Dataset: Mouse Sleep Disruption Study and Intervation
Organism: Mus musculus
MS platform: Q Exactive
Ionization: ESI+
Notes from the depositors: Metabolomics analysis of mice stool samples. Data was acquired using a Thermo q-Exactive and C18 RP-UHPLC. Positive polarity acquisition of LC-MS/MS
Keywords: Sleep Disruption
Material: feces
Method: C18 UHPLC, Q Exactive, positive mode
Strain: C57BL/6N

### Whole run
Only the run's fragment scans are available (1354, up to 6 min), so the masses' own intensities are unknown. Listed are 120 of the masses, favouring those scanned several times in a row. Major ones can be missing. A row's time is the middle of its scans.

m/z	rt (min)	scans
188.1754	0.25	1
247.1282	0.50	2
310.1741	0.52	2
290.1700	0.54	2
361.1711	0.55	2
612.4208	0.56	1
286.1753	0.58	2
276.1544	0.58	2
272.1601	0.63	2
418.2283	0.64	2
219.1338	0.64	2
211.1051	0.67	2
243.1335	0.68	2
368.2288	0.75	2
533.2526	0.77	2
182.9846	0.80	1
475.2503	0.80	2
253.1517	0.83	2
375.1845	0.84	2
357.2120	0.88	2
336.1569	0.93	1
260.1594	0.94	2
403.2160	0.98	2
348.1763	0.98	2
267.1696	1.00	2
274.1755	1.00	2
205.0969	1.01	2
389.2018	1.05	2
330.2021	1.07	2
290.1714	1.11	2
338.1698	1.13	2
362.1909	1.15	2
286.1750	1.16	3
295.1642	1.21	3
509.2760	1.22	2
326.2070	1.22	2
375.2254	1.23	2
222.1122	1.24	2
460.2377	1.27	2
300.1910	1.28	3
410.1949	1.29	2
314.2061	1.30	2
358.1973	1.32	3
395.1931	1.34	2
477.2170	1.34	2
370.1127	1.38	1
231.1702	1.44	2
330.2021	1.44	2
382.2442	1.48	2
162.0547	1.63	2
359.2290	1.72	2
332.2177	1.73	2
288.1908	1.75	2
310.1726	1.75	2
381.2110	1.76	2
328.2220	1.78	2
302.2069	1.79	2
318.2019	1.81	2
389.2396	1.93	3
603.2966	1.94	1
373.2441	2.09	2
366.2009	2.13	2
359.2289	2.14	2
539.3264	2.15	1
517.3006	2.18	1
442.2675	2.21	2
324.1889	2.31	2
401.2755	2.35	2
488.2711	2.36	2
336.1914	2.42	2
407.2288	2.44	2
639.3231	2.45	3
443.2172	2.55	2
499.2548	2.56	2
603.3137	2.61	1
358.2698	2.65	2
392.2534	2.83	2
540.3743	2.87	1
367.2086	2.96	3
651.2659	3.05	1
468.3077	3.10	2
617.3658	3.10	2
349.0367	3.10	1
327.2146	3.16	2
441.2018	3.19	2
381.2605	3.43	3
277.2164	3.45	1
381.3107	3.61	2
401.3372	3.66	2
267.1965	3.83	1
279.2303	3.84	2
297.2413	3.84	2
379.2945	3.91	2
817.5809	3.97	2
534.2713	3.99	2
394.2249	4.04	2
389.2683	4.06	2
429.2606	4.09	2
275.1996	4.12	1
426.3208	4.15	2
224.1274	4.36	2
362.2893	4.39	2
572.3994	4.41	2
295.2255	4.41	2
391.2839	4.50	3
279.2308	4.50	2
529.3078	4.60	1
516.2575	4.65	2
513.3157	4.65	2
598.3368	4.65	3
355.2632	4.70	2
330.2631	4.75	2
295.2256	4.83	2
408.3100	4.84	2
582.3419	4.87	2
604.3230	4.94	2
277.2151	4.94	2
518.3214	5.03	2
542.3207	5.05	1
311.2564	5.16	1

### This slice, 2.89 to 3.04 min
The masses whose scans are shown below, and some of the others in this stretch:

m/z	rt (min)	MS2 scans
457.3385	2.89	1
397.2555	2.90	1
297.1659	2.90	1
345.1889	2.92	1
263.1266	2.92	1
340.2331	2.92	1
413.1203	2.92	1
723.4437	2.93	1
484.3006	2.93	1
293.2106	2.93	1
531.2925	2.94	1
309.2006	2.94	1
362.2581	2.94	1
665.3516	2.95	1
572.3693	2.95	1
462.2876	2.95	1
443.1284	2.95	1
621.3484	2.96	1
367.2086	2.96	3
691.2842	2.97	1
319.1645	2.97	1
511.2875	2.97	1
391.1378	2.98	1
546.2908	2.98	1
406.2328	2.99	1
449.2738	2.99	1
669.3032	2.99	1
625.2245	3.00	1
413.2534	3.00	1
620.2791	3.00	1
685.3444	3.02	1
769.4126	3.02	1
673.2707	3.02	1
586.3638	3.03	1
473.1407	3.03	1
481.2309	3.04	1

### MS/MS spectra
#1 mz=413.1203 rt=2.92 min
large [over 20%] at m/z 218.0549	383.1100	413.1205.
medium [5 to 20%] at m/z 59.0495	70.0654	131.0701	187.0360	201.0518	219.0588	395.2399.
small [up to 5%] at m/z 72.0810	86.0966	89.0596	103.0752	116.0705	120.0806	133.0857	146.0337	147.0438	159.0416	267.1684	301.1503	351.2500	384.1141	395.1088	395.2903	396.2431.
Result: Precursor loses CH2O to 383.1100. Fragments with one fitting formula: 116.0705 C5H10NO2+, 86.0966 C5H12N+, 72.0810 C4H10N+, 70.0654 C4H8N+, 59.0495 C3H7O+. No formula scored well. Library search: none.

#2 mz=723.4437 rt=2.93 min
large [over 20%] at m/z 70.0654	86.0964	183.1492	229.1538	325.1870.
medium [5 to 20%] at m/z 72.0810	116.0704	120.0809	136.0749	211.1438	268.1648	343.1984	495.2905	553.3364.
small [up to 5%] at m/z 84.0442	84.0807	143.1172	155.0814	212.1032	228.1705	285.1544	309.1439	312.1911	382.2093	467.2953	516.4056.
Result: Fragments with one fitting formula: 120.0809 C8H10N+, 116.0704 C5H10NO2+, 86.0964 C5H12N+, 72.0810 C4H10N+, 70.0654 C4H8N+. No formula scored well. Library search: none.

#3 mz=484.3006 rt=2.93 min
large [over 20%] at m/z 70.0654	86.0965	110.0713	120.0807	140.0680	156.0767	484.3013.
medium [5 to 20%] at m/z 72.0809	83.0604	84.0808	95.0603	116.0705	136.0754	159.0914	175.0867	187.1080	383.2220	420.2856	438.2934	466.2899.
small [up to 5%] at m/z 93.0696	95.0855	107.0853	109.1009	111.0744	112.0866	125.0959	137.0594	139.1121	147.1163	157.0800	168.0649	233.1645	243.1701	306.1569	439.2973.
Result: Tentative composition C24H42N3O7+. This scan alone may not settle the call. Estimated probability 0.71.
Peaks: 484.3013: C24H42N3O7+ precursor; 466.2899: C24H40N3O6+ (loss of H2O); 438.2934: C23H40N3O5+ (loss of CH2O2); 420.2856: C23H38N3O4+ (loss of CH2O2 + H2O); 243.1701: C12H23N2O3+; 233.1645: C14H21N2O+; 187.1080: C8H15N2O3+; 175.0867: C10H11N2O+; 159.0914: C10H11N2+; 156.0767: C6H10N3O2+; 137.0594: C8H9O2+; 136.0754: C8H10NO+; 120.0807: C8H10N+; 116.0705: C5H10NO2+; 112.0866: C5H10N3+; 110.0713: C5H8N3+; 95.0855: C7H11+; 95.0603: C5H7N2+; 86.0965: C5H12N+; 84.0808: C5H10N+; 83.0604: C4H7N2+; 72.0809: C4H10N+; 70.0654: C4H8N+

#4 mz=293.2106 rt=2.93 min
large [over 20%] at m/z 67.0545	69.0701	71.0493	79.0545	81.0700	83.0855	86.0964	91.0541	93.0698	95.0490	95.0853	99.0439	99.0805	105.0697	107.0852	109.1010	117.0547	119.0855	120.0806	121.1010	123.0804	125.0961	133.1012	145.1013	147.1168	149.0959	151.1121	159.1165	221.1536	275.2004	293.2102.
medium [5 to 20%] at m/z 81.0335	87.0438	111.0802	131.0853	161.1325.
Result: Precursor loses H2O to 275.2004. Fragments with one fitting formula: 161.1325 C12H17+, 159.1165 C12H15+, 151.1121 C10H15O+, 147.1168 C11H15+, 145.1013 C11H13+, 133.1012 C10H13+, 131.0853 C10H11+, 121.1010 C9H13+, 119.0855 C9H11+, 117.0547 C5H9O3+, 109.1010 C8H13+, 107.0852 C8H11+, 105.0697 C8H9+, 99.0805 C6H11O+, 95.0853 C7H11+, 93.0698 C7H9+, 91.0541 C7H7+, 87.0438 C4H7O2+, 86.0964 C5H12N+, 83.0855 C6H11+, 81.0700 C6H9+, 79.0545 C6H7+, 71.0493 C4H7O+, 69.0701 C5H9+, 67.0545 C5H7+. No formula scored well. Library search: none.

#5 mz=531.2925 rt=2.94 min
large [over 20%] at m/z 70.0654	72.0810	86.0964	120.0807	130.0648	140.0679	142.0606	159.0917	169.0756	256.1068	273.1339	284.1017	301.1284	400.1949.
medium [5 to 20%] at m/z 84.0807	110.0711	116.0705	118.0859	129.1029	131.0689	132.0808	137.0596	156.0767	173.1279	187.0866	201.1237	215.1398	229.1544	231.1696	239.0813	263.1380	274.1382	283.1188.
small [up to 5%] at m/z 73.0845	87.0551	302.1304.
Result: C26H39N6O6+; most likely C26H38N6O6 as [M+H]+. No structure assigned. Estimated probability 0.80.
Peaks: 301.1284: C15H17N4O3+; 284.1017: C15H14N3O3+; 263.1380: C14H19N2O3+; 256.1068: C14H14N3O2+; 239.0813: C14H11N2O2+; 231.1696: C11H23N2O3+; 229.1544: C11H21N2O3+; 215.1398: C10H19N2O3+; 201.1237: C9H17N2O3+; 187.0866: C11H11N2O+; 173.1279: C8H17N2O2+; 169.0756: C11H9N2+; 159.0917: C10H11N2+; 156.0767: C6H10N3O2+; 142.0606: C5H8N3O2+; 137.0596: C8H9O2+; 132.0808: C9H10N+; 130.0648: C9H8N+; 129.1029: C6H13N2O+; 120.0807: C8H10N+; 118.0859: C5H12NO2+; 116.0705: C5H10NO2+; 110.0711: C5H8N3+; 87.0551: C3H7N2O+; 86.0964: C5H12N+; 84.0807: C5H10N+; 72.0810: C4H10N+; 70.0654: C4H8N+
Chance of each structure for C26H38N6O6 [M+H]+: CCC(C)C(NC(=O)C(NC(=O)C(Cc1c[nH]c2ccccc12)NC(=O)C(N)CC(N)=O)C(C)C)C(=O)O (in silico) (0.07); CC(C)CC(NC(=O)C(NC(=O)C(Cc1c[nH]c2ccccc12)NC(=O)C(N)CC(N)=O)C(C)C)C(=O)O (in silico) (0.04); other (0.89)

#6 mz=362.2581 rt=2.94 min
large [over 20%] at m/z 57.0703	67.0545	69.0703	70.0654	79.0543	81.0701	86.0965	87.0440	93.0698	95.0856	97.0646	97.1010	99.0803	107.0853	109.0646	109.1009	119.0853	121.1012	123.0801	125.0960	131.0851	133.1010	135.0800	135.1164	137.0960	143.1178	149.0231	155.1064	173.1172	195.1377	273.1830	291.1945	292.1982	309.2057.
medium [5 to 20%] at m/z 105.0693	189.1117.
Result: Fragments with one fitting formula: 135.1164 C10H15+, 133.1010 C10H13+, 131.0851 C10H11+, 121.1012 C9H13+, 119.0853 C9H11+, 109.1009 C8H13+, 107.0853 C8H11+, 105.0693 C8H9+, 97.1010 C7H13+, 95.0856 C7H11+, 93.0698 C7H9+, 87.0440 C4H7O2+, 86.0965 C5H12N+, 81.0701 C6H9+, 79.0543 C6H7+, 70.0654 C4H8N+, 69.0703 C5H9+, 67.0545 C5H7+, 57.0703 C4H9+. No formula scored well. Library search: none.

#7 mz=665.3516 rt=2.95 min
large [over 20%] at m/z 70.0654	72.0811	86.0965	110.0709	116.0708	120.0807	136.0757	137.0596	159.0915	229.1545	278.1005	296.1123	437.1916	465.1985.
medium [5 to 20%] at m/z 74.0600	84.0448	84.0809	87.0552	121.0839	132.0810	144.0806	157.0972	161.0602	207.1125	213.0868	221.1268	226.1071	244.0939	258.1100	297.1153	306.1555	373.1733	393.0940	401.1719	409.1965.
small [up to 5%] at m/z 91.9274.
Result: Fragments with one fitting formula: 159.0915 C10H11N2+, 144.0806 C10H10N+, 132.0810 C9H10N+, 120.0807 C8H10N+, 116.0708 C5H10NO2+, 110.0709 C5H8N3+, 87.0552 C3H7N2O+, 86.0965 C5H12N+, 84.0809 C5H10N+, 84.0448 C4H6NO+, 74.0600 C3H8NO+, 72.0811 C4H10N+, 70.0654 C4H8N+. No formula scored well. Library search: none.

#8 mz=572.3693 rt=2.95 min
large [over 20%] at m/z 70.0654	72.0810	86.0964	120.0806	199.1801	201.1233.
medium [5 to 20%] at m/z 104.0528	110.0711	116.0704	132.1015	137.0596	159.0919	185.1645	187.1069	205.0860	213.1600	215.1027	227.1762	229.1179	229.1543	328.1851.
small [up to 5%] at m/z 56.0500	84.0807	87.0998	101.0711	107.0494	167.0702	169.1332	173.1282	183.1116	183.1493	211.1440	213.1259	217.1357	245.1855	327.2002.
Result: Tentative composition C30H55NO7P+. The call may need more than this one scan. Estimated probability 0.57.
Peaks: 215.1027: C7H20O5P+; 205.0860: C12H13O3+; 137.0596: C8H9O2+; 132.1015: C6H14NO2+; 120.0806: C8H10N+; 116.0704: C5H10NO2+; 86.0964: C5H12N+; 72.0810: C4H10N+; 70.0654: C4H8N+

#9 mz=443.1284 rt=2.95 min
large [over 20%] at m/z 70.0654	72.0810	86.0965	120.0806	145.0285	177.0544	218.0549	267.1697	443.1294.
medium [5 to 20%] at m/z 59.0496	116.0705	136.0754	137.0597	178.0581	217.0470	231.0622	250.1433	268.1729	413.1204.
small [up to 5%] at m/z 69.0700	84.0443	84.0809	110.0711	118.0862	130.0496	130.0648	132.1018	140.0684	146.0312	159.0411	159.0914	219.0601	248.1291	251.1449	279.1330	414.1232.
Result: Fragments with one fitting formula: 120.0806 C8H10N+, 116.0705 C5H10NO2+, 86.0965 C5H12N+, 72.0810 C4H10N+, 70.0654 C4H8N+, 59.0496 C3H7O+. No formula scored well. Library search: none.

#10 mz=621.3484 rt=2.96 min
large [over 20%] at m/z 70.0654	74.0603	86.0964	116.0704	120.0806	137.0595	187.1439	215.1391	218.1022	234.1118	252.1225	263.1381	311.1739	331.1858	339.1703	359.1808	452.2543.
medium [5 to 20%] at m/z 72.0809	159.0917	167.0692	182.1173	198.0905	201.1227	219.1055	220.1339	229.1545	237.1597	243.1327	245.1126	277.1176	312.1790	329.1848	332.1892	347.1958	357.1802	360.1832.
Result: Fragments with one fitting formula: 159.0917 C10H11N2+, 120.0806 C8H10N+, 116.0704 C5H10NO2+, 86.0964 C5H12N+, 74.0603 C3H8NO+, 72.0809 C4H10N+, 70.0654 C4H8N+. No formula scored well. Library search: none.

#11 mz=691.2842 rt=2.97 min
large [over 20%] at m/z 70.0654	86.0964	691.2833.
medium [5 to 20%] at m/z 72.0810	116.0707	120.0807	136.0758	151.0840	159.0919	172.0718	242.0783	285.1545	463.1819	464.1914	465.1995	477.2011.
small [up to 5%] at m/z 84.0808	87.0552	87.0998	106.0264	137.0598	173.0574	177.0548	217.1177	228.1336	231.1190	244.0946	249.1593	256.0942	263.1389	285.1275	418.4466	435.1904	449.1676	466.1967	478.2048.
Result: Tentative composition C35H44N2NaO11+. Another ion of the same compound would help confirm this. Estimated probability 0.75.
Peaks: 691.2833: C35H44N2NaO11+ precursor; 463.1819: C24H28N2NaO6+; 285.1545: C11H25O8+; 256.0942: C13H15NNaO3+; 249.1593: C14H21N2O2+; 244.0946: C12H15NNaO3+; 242.0783: C12H13NNaO3+; 231.1190: C9H20NaO5+; 217.1177: C9H17N2O4+; 177.0548: C10H9O3+; 173.0574: C9H10NaO2+; 159.0919: C10H11N2+; 151.0840: C6H12N2NaO+; 137.0598: C8H9O2+; 136.0758: C8H10NO+; 120.0807: C8H10N+; 116.0707: C5H10NO2+; 106.0264: C4H5NNaO+; 87.0552: C3H7N2O+; 86.0964: C5H12N+; 84.0808: C5H10N+; 72.0810: C4H10N+; 70.0654: C4H8N+

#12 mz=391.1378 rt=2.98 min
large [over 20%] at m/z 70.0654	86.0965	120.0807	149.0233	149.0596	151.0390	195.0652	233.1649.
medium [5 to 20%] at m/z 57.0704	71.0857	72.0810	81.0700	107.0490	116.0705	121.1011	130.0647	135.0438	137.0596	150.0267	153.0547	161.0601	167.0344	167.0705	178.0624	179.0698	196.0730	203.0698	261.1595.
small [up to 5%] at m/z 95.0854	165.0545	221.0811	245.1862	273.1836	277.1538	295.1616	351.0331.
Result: Fragments with one fitting formula: 153.0547 C8H9O3+, 130.0647 C9H8N+, 121.1011 C9H13+, 120.0807 C8H10N+, 116.0705 C5H10NO2+, 86.0965 C5H12N+, 81.0700 C6H9+, 72.0810 C4H10N+, 71.0857 C5H11+, 70.0654 C4H8N+, 57.0704 C4H9+. No formula scored well. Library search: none.

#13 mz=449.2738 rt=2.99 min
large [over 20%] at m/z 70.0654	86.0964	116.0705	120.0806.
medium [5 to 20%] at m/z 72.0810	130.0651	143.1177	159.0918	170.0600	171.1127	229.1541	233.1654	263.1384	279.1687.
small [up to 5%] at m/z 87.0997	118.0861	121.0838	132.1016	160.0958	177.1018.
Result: C23H37N4O5+; most likely C23H36N4O5 as [M+H]+. No structure assigned. Estimated probability 0.75.
Peaks: 279.1687: C15H23N2O3+; 263.1384: C14H19N2O3+; 233.1654: C14H21N2O+; 229.1541: C11H21N2O3+; 171.1127: C8H15N2O2+; 170.0600: C11H8NO+; 159.0918: C10H11N2+; 143.1177: C7H15N2O+; 130.0651: C9H8N+; 120.0806: C8H10N+; 116.0705: C5H10NO2+; 86.0964: C5H12N+; 72.0810: C4H10N+; 70.0654: C4H8N+

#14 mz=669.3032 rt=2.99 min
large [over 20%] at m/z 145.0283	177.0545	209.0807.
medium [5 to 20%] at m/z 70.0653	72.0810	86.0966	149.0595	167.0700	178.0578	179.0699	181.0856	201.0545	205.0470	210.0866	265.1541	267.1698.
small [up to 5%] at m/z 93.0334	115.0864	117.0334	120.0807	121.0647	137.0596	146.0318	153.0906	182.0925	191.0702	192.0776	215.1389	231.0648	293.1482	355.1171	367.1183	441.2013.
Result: Tentative composition C35H45N2O11+. Estimated probability 0.78.
Peaks: 355.1171: C20H19O6+; 267.1698: C14H23N2O3+; 265.1541: C14H21N2O3+; 209.0807: C11H13O4+; 201.0545: C12H9O3+; 181.0856: C10H13O3+; 179.0699: C10H11O3+; 177.0545: C10H9O3+; 167.0700: C9H11O3+; 149.0595: C9H9O2+; 145.0283: C9H5O2+; 86.0966: C5H12N+; 72.0810: C4H10N+; 70.0653: C4H8N+

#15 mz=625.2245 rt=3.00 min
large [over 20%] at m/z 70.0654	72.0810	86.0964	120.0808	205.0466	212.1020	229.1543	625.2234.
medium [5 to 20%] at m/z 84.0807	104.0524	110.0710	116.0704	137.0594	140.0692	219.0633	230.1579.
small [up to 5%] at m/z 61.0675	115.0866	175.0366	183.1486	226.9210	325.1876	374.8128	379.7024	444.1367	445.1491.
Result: Fragments with one fitting formula: 120.0808 C8H10N+, 116.0704 C5H10NO2+, 86.0964 C5H12N+, 84.0807 C5H10N+, 72.0810 C4H10N+, 70.0654 C4H8N+. No formula scored well. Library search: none.

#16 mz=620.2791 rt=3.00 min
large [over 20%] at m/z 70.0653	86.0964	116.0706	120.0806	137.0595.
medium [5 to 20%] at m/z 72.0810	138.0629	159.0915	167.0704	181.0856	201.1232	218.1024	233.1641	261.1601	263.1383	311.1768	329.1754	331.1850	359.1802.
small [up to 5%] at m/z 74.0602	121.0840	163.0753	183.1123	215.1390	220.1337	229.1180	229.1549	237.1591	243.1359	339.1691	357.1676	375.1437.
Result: Fragments with one fitting formula: 159.0915 C10H11N2+, 120.0806 C8H10N+, 116.0706 C5H10NO2+, 86.0964 C5H12N+, 72.0810 C4H10N+, 70.0653 C4H8N+. No formula scored well. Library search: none.

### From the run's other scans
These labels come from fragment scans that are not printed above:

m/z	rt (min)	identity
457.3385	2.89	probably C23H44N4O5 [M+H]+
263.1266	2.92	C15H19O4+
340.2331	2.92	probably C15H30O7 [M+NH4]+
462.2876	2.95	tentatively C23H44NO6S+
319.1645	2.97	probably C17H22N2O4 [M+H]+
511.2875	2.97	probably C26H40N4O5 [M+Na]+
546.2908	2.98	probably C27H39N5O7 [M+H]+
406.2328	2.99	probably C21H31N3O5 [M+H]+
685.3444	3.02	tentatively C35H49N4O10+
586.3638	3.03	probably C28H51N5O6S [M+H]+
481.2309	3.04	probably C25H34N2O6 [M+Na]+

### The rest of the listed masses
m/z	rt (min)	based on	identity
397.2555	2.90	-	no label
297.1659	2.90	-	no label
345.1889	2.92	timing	probably [M+Na]+ of the molecule that gives 340.2331 (C15H30O7)
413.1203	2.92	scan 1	no label
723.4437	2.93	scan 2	no label
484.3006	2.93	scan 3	tentatively C24H42N3O7+
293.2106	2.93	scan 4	no label
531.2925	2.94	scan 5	probably C26H38N6O6 [M+H]+
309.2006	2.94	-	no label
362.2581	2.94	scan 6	no label
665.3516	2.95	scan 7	no label
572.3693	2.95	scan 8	tentatively C30H55NO7P+
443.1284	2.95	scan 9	no label
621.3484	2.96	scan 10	no label
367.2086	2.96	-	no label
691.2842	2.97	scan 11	tentatively C35H44N2NaO11+
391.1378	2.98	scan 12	no label
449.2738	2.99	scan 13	probably C23H36N4O5 [M+H]+
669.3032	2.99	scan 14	tentatively C35H45N2O11+
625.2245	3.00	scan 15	no label
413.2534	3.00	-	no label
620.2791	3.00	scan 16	no label
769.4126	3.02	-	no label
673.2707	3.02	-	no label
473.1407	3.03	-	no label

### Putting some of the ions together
- At 2.92 min, 2 masses probably come from one molecule, C15H30O7: 340.2331 [M+NH4]+ and 345.1889 [M+Na]+.